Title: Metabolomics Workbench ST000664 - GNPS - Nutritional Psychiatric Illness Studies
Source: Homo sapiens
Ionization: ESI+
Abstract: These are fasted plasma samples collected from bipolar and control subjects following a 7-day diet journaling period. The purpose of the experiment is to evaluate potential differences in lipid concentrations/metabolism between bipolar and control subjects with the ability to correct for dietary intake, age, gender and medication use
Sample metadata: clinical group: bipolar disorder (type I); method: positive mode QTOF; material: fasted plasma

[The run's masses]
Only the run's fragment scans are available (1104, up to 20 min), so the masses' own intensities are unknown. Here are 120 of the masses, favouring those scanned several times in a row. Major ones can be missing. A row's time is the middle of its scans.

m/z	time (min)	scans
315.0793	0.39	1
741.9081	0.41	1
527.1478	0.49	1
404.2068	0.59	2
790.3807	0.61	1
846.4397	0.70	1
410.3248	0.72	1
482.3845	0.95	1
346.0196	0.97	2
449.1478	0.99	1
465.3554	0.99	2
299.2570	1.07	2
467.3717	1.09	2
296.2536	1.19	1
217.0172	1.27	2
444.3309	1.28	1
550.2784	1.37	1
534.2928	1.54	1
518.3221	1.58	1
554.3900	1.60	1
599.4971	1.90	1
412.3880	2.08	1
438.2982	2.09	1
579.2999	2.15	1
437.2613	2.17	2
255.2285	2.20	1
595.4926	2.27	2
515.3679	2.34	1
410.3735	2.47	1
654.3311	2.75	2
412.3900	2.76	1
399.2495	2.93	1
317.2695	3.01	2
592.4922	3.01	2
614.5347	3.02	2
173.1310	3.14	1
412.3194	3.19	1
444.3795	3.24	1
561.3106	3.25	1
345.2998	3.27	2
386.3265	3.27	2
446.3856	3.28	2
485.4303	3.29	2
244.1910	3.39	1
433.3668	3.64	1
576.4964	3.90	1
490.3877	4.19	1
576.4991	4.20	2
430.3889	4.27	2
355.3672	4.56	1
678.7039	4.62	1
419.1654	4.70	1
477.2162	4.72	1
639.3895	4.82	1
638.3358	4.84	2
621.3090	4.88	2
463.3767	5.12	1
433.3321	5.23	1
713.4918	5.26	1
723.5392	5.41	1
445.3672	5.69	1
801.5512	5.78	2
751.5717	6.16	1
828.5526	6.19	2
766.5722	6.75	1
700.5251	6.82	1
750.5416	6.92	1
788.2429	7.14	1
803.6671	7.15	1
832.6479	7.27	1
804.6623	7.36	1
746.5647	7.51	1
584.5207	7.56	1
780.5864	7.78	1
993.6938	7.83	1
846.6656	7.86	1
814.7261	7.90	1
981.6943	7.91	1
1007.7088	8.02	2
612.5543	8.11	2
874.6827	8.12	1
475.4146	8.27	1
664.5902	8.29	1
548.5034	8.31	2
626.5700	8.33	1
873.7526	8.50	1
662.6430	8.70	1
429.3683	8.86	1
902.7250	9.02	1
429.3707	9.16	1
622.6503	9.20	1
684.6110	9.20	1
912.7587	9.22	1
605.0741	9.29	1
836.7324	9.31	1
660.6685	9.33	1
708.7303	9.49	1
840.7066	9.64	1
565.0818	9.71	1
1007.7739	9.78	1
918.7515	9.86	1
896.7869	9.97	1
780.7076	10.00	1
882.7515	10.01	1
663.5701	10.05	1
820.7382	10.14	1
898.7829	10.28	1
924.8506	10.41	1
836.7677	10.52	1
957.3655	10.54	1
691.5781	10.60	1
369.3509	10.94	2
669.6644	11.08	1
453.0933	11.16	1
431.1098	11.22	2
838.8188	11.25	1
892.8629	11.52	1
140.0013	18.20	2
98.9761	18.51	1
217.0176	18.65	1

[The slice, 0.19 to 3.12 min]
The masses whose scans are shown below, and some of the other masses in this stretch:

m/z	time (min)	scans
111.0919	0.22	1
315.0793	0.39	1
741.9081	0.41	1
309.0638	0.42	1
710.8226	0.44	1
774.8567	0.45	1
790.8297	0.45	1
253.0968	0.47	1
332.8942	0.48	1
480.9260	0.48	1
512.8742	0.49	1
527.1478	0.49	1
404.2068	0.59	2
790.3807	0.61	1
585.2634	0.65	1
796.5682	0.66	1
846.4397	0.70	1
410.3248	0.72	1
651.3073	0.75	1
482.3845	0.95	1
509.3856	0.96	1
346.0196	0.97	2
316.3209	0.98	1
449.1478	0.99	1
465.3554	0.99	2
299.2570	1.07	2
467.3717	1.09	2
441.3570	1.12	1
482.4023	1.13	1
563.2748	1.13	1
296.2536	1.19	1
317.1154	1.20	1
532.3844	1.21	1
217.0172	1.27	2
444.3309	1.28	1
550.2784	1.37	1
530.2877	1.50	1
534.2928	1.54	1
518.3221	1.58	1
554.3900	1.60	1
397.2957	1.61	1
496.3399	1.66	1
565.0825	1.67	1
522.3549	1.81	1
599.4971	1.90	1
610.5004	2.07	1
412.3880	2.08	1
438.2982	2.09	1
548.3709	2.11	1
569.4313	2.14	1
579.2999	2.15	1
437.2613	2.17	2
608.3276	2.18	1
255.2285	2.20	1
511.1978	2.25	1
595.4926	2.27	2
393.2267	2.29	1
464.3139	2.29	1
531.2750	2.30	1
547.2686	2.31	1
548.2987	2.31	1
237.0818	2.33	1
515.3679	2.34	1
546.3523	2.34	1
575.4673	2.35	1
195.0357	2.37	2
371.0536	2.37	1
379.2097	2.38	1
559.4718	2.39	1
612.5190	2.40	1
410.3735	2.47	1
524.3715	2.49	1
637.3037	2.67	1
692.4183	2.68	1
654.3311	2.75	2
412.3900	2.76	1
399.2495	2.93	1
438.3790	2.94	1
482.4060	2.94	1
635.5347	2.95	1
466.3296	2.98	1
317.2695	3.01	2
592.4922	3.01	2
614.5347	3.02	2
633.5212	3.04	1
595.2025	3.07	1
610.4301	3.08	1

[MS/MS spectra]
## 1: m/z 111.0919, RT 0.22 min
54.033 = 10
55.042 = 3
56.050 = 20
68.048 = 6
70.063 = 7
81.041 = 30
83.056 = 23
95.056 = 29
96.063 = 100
Fragments with one fitting formula: 56.050 C3H6N+, 54.033 C3H4N+. No formula scored well. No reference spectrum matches.

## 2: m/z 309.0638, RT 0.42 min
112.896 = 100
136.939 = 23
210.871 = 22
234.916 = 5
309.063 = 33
Reads as inorganic or metal-containing ion.

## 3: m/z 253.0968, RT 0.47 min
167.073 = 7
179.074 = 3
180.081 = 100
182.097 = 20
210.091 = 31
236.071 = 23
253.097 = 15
Tentatively Oxcarbazepine, NC(=O)N1c2ccccc2CC(=O)c2ccccc21 (C15H12N2O2, [M+H]+). Class: Benzazepines.
Peak assignments:
253.097 C15H13N2O2+ precursor
236.071 C15H10NO2+
210.091 C14H12NO+
182.097 C13H12N+
180.081 C13H10N+
Possible structures for C15H12N2O2 [M+H]+ (probability):
Oxcarbazepine, NC(=O)N1c2ccccc2CC(=O)c2ccccc21: 0.60
Carbamazepine-10,11-epoxide, NC(=O)N1c2ccccc2C2OC2c2ccccc21: 0.19
other: 0.21

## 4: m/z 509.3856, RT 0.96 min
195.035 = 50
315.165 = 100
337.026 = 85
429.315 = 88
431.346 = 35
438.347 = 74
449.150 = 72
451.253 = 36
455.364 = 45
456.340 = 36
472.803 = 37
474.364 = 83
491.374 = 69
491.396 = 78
Losses from the precursor: H2O to 491.374. No formula scored well. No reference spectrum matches.

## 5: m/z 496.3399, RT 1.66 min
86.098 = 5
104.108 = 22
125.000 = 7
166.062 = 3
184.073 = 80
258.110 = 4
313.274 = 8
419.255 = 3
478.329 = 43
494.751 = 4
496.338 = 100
Fragments are those of a lysophosphatidylcholine. Mass fits LPC 16:0, C24H50NO7P, as [M+H]+.
Peak assignments:
496.338 C24H51NO7P+ precursor
478.329 C24H49NO6P+
313.274 C19H37O3+
258.110 C8H21NO6P+
184.073 C5H15NO4P+
125.000 C2H6O4P+
104.108 C5H14NO+
86.098 C5H12N+

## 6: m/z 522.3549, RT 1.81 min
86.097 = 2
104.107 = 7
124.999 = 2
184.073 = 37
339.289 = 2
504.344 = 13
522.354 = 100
Lipid: LPC 18:1 (C26H52NO7P, [M+H]+).
Peak assignments:
522.354 C26H53NO7P+ precursor
504.344 C26H51NO6P+
339.289 C21H39O3+
184.073 C5H15NO4P+
124.999 C2H6O4P+
104.107 C5H14NO+
86.097 C5H12N+

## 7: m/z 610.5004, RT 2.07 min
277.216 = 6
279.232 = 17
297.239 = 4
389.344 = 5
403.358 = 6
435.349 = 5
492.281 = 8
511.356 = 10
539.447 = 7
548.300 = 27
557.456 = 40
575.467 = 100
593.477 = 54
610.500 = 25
Ion C36H68NO6+, likely [M+NH4]+ of C36H64O6; structure open.
Peak assignments:
610.500 C36H68NO6+ precursor
593.477 C36H65O6+
575.467 C36H63O5+
557.456 C36H61O4+
539.447 C36H59O3+
435.349 C27H47O4+
403.358 C27H47O2+
389.344 C26H45O2+
279.232 C18H31O2+
277.216 C18H29O2+

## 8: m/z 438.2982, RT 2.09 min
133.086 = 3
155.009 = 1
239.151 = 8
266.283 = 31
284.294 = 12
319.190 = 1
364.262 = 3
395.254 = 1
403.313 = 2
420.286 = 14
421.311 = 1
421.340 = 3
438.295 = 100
Level 3: C21H44NO6P | [M+H]+ | LPE O-16:1 or isomer. Class: ether lysophosphatidylethanolamine.
Peak assignments:
438.295 C21H45NO6P+ precursor
420.286 C21H43NO5P+
364.262 C18H39NO4P+
284.294 C18H38NO+
266.283 C18H36N+
155.009 C3H8O5P+

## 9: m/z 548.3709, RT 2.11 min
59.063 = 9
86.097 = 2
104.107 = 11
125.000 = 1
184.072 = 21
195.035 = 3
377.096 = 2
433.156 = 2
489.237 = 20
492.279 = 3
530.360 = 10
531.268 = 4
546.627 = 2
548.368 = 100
Level 3: LPC 20:2 | C28H54NO7P | [M+H]+.
Peak assignments:
548.368 C28H55NO7P+ precursor
530.360 C28H53NO6P+
184.072 C5H15NO4P+
125.000 C2H6O4P+
104.107 C5H14NO+
86.097 C5H12N+

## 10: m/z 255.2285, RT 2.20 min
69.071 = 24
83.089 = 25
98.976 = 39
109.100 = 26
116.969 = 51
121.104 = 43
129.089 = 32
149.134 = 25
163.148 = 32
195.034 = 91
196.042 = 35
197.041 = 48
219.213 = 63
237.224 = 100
No formula scored well. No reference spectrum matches.

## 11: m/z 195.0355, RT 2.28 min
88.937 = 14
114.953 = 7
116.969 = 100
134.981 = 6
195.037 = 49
Reads as inorganic or metal-containing ion.

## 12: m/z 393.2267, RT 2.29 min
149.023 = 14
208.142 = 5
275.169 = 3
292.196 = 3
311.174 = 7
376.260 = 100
Tentative composition C22H33O6+. This scan alone may not settle the call. Much of the strong signal is not assigned to this ion.

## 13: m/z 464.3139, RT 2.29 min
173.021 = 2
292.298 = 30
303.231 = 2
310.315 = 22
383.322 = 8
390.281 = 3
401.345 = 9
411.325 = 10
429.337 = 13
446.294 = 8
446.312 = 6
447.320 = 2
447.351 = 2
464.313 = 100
A weak lead: LPE O-18:2, C23H46NO6P, [M+H]+.

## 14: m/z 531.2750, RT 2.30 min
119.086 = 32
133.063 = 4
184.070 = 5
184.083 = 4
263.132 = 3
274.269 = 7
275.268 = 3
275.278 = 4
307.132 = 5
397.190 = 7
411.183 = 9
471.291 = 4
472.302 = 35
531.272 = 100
Tentative composition C33H39O6+. This ion alone may not settle the call.

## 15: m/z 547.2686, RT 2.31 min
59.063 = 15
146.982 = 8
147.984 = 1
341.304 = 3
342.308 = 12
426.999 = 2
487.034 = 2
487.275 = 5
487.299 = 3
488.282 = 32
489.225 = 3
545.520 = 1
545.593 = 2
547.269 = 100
Tentative composition C25H45N2O7P2+. This ion alone may not settle the call.

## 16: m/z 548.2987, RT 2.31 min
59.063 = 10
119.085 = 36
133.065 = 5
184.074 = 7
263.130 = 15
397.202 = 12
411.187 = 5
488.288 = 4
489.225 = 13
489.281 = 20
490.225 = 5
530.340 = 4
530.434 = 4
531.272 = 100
Ion C33H42NO6+, likely [M+NH4]+ of C33H38O6; structure open.
Peak assignments:
531.272 C33H39O6+
490.225 C29H32NO6+
489.225 C30H33O6+
397.202 C24H29O5+
263.130 C18H17NO+•
133.065 C9H9O+
119.085 C9H11+

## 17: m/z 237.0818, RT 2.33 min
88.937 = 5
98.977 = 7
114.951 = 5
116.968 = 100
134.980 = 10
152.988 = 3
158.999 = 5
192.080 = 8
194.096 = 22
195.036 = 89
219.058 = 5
Reads as inorganic or metal-containing ion.

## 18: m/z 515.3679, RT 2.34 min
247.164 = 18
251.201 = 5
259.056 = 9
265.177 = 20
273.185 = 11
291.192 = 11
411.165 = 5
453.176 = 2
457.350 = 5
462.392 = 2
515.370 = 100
Tentative composition C30H52NaO5+. This scan alone may not settle the call.
Peak assignments:
515.370 C30H52NaO5+ precursor
291.192 C16H28NaO3+
273.185 C18H25O2+
265.177 C14H26NaO3+
251.201 C16H27O2+

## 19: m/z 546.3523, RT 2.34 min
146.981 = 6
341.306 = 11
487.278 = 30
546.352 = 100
Likely the lipid LPC 18:0 (C26H54NO7P, [M+Na]+).
Peak assignments:
546.352 C26H54NNaO7P+ precursor
487.278 C23H45NaO7P+
341.306 C21H41O3+
146.981 C2H5NaO4P+

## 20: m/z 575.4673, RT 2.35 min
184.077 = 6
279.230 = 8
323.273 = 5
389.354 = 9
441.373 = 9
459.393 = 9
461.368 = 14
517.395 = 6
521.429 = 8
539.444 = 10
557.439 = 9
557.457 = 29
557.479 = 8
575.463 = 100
Tentative composition C36H63O5+. This scan alone may not settle the call.

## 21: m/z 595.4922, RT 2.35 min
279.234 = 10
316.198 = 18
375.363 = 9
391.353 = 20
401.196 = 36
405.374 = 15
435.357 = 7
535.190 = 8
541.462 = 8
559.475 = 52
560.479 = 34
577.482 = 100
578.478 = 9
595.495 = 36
Ion C36H67O6+, likely [M+H]+ of C36H66O6; structure open.
Peak assignments:
595.495 C36H67O6+ precursor
577.482 C36H65O5+
560.479 C36H64O4+•
559.475 C36H63O4+
541.462 C36H61O3+
405.374 C27H49O2+
375.363 C26H47O+
279.234 C18H31O2+

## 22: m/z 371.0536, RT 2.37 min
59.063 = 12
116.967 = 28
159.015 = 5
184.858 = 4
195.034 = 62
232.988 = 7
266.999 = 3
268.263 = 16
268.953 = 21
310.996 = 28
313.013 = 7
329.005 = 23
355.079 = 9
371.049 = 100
Reads as metal adduct ion. This scan alone may not settle the call.

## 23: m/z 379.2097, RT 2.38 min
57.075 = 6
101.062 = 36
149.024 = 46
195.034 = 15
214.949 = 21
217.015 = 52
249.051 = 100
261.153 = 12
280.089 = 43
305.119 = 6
Composition C21H31O6+; not identified further. This scan alone may not settle the call.

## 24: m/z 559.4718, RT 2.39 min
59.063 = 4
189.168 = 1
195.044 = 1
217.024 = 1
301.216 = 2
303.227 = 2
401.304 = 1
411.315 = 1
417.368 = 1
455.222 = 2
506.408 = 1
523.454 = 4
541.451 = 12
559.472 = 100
Tentative composition C36H63O4+. This ion alone may not settle the call.

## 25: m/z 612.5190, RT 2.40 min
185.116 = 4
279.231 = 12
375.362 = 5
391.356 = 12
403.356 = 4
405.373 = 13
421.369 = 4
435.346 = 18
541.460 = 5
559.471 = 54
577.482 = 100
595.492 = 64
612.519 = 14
Ion C36H70NO6+, likely [M+NH4]+ of C36H66O6; structure open.
Peak assignments:
612.519 C36H70NO6+ precursor
595.492 C36H67O6+
577.482 C36H65O5+
559.471 C36H63O4+
541.460 C36H61O3+
421.369 C27H49O3+
405.373 C27H49O2+
391.356 C26H47O2+
375.362 C26H47O+
279.231 C18H31O2+

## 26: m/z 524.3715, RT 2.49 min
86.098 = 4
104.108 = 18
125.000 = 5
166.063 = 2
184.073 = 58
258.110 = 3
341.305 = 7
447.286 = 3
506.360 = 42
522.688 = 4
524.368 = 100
Fragments are those of a lysophosphatidylcholine. Mass fits LPC 18:0, C26H54NO7P, as [M+H]+.
Peak assignments:
524.368 C26H55NO7P+ precursor
506.360 C26H53NO6P+
447.286 C23H44O6P+
341.305 C21H41O3+
258.110 C8H21NO6P+
184.073 C5H15NO4P+
125.000 C2H6O4P+
104.108 C5H14NO+
86.098 C5H12N+

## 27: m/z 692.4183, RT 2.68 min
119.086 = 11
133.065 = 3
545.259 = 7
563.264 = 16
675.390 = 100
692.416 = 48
Fragments with one fitting formula: 119.086 C9H11+. No formula scored well. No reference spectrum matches.

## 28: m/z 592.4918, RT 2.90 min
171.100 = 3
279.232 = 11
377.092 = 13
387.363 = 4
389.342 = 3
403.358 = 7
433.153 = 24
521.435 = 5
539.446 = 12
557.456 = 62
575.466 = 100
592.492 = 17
Ion C36H66NO5+, likely [M+NH4]+ of C36H62O5; structure open.
Peak assignments:
592.492 C36H66NO5+ precursor
575.466 C36H63O5+
557.456 C36H61O4+
539.446 C36H59O3+
521.435 C36H57O2+
403.358 C27H47O2+
279.232 C18H31O2+

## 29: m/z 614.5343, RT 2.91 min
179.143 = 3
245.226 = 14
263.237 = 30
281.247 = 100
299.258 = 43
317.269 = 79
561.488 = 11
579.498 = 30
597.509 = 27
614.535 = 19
Ion C36H72NO6+, likely [M+NH4]+ of C36H68O6; structure open.
Peak assignments:
614.535 C36H72NO6+ precursor
597.509 C36H69O6+
579.498 C36H67O5+
561.488 C36H65O4+
317.269 C18H37O4+
299.258 C18H35O3+
281.247 C18H33O2+
263.237 C18H31O+
245.226 C18H29+

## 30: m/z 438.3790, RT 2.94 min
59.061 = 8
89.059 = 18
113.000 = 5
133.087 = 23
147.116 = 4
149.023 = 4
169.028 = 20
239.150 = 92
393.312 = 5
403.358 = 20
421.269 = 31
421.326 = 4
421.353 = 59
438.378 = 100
Ion C23H52NO6+, likely [M+NH4]+ of C23H48O6; structure open. Class: Organooxygen compounds.
Peak assignments:
438.378 C23H52NO6+ precursor
421.353 C23H49O6+
239.150 C10H23O6+
147.116 C11H15+
Possible structures for C23H48O6 [M+NH4]+ (probability):
2-[2-[2-[2-(2-tridecoxyethoxy)ethoxy]ethoxy]ethoxy]ethanol, CCCCCCCCCCCCCOCCOCCOCCOCCOCCO: 0.38
other: 0.62

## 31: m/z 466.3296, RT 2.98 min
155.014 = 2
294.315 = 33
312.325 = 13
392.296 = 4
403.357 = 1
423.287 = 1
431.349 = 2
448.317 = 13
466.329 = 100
Ion C23H49NO6P+, likely [M+H]+ of C23H48NO6P; structure open. Class: Glycerophospholipids.
Peak assignments:
466.329 C23H49NO6P+ precursor
448.317 C23H47NO5P+
423.287 C21H44O6P+
312.325 C20H42NO+
294.315 C20H40N+

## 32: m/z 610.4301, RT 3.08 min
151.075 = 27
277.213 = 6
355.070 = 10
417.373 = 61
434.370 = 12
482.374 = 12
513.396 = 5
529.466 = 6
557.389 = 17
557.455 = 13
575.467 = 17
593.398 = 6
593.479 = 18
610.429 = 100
Composition C34H60NO8+; not identified further. Class: Prenol lipids.
Peak assignments:
610.429 C34H60NO8+ precursor
557.389 C30H55NO8+•
513.396 C33H53O4+
482.374 C32H50O3+•
417.373 C28H49O2+
151.075 C9H11O2+

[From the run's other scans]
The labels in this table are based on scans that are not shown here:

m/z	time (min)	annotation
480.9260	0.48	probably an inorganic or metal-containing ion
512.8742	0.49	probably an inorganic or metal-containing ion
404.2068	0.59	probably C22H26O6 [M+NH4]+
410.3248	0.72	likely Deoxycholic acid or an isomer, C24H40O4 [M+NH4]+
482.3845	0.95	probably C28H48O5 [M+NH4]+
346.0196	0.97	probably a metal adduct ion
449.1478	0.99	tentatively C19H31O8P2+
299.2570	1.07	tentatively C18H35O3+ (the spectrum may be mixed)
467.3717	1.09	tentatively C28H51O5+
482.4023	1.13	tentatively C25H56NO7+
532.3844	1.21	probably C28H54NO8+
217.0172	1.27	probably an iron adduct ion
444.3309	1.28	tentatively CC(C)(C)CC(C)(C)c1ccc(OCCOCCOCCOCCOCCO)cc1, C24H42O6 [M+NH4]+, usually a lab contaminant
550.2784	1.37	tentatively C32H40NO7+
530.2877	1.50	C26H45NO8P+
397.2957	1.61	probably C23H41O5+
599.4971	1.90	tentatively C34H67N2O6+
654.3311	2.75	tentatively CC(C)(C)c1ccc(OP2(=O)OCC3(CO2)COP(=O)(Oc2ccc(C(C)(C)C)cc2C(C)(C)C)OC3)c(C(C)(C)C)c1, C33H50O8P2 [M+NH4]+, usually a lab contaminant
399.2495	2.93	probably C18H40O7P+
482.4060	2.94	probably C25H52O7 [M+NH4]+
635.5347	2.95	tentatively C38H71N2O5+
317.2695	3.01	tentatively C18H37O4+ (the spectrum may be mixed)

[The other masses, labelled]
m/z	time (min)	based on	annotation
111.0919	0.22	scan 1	unlabelled
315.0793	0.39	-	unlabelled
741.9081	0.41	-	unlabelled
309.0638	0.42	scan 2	probably an inorganic or metal-containing ion
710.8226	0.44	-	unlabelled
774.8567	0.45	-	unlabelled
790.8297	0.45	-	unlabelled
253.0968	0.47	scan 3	tentatively Oxcarbazepine, C15H12N2O2 [M+H]+
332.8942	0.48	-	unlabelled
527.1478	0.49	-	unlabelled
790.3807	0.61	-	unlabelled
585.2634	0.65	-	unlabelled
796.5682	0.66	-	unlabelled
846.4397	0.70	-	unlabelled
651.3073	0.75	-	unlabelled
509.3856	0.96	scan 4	unlabelled
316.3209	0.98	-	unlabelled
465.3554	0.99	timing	probably [M+H]+ of the molecule that gives 482.3845 (C28H48O5)
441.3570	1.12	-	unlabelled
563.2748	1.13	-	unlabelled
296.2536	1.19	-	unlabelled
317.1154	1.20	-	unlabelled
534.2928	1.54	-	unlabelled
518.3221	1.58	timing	probably [M+Na]+ of the molecule that gives 496.3399 (LPC 16:0)
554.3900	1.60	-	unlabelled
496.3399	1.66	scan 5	LPC 16:0, C24H50NO7P [M+H]+
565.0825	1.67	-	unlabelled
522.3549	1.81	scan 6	LPC 18:1, C26H52NO7P [M+H]+
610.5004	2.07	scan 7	probably C36H64O6 [M+NH4]+
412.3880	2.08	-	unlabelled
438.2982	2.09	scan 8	tentatively LPE O-16:1 or an isomer, C21H44NO6P [M+H]+
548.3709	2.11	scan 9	LPC 20:2, C28H54NO7P [M+H]+
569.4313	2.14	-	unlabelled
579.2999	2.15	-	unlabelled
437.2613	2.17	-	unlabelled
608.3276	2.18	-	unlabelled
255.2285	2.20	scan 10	unlabelled
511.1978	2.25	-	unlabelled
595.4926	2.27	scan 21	probably C36H66O6 [M+H]+
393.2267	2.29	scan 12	tentatively C22H33O6+ (the spectrum may be mixed)
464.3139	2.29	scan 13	tentatively LPE O-18:2, C23H46NO6P [M+H]+
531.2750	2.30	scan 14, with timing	probably [M+H]+ of the molecule that gives 548.2987 (C33H38O6)
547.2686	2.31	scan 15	tentatively C25H45N2O7P2+
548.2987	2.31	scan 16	probably C33H38O6 [M+NH4]+
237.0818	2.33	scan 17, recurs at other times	probably an inorganic or metal-containing ion (perhaps background, or a peak's tail)
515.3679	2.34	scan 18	tentatively C30H52NaO5+
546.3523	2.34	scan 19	likely LPC 18:0, C26H54NO7P [M+Na]+
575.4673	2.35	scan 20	tentatively C36H63O5+
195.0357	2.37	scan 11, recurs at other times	probably an inorganic or metal-containing ion (perhaps background, or a peak's tail)
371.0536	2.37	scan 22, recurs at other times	probably a metal adduct ion (perhaps background, or a peak's tail)
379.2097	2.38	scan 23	probably C21H31O6+
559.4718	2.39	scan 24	tentatively C36H63O4+
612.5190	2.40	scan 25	probably C36H66O6 [M+NH4]+
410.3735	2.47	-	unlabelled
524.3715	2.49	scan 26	LPC 18:0, C26H54NO7P [M+H]+
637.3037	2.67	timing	probably [M+H]+ of the molecule that gives 654.3311 (C33H50O8P2), usually a lab contaminant
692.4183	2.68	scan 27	unlabelled
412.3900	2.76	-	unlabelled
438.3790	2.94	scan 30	probably C23H48O6 [M+NH4]+
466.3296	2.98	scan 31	probably C23H48NO6P [M+H]+
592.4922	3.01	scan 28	probably C36H62O5 [M+NH4]+
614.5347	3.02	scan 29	probably C36H68O6 [M+NH4]+
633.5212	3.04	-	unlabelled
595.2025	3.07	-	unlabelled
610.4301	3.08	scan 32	C34H60NO8+

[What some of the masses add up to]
- At 0.95 min, 2 masses probably come from one molecule, C28H48O5: 482.3845 [M+NH4]+ and 465.3554 [M+H]+.
- At 1.66 min, 2 masses probably come from one molecule, LPC 16:0 (C24H50NO7P): 496.3399 [M+H]+ and 518.3221 [M+Na]+.
- At 2.31 min, 2 masses probably come from one molecule, C33H38O6: 548.2987 [M+NH4]+ and 531.2750 [M+H]+.
- At 2.75 min, 2 masses probably come from one molecule, tentatively CC(C)(C)c1ccc(OP2(=O)OCC3(CO2)COP(=O)(Oc2ccc(C(C)(C)C)cc2C(C)(C)C)OC3)c(C(C)(C)C)c1 (C33H50O8P2), usually a lab contaminant: 654.3311 [M+NH4]+ and 637.3037 [M+H]+.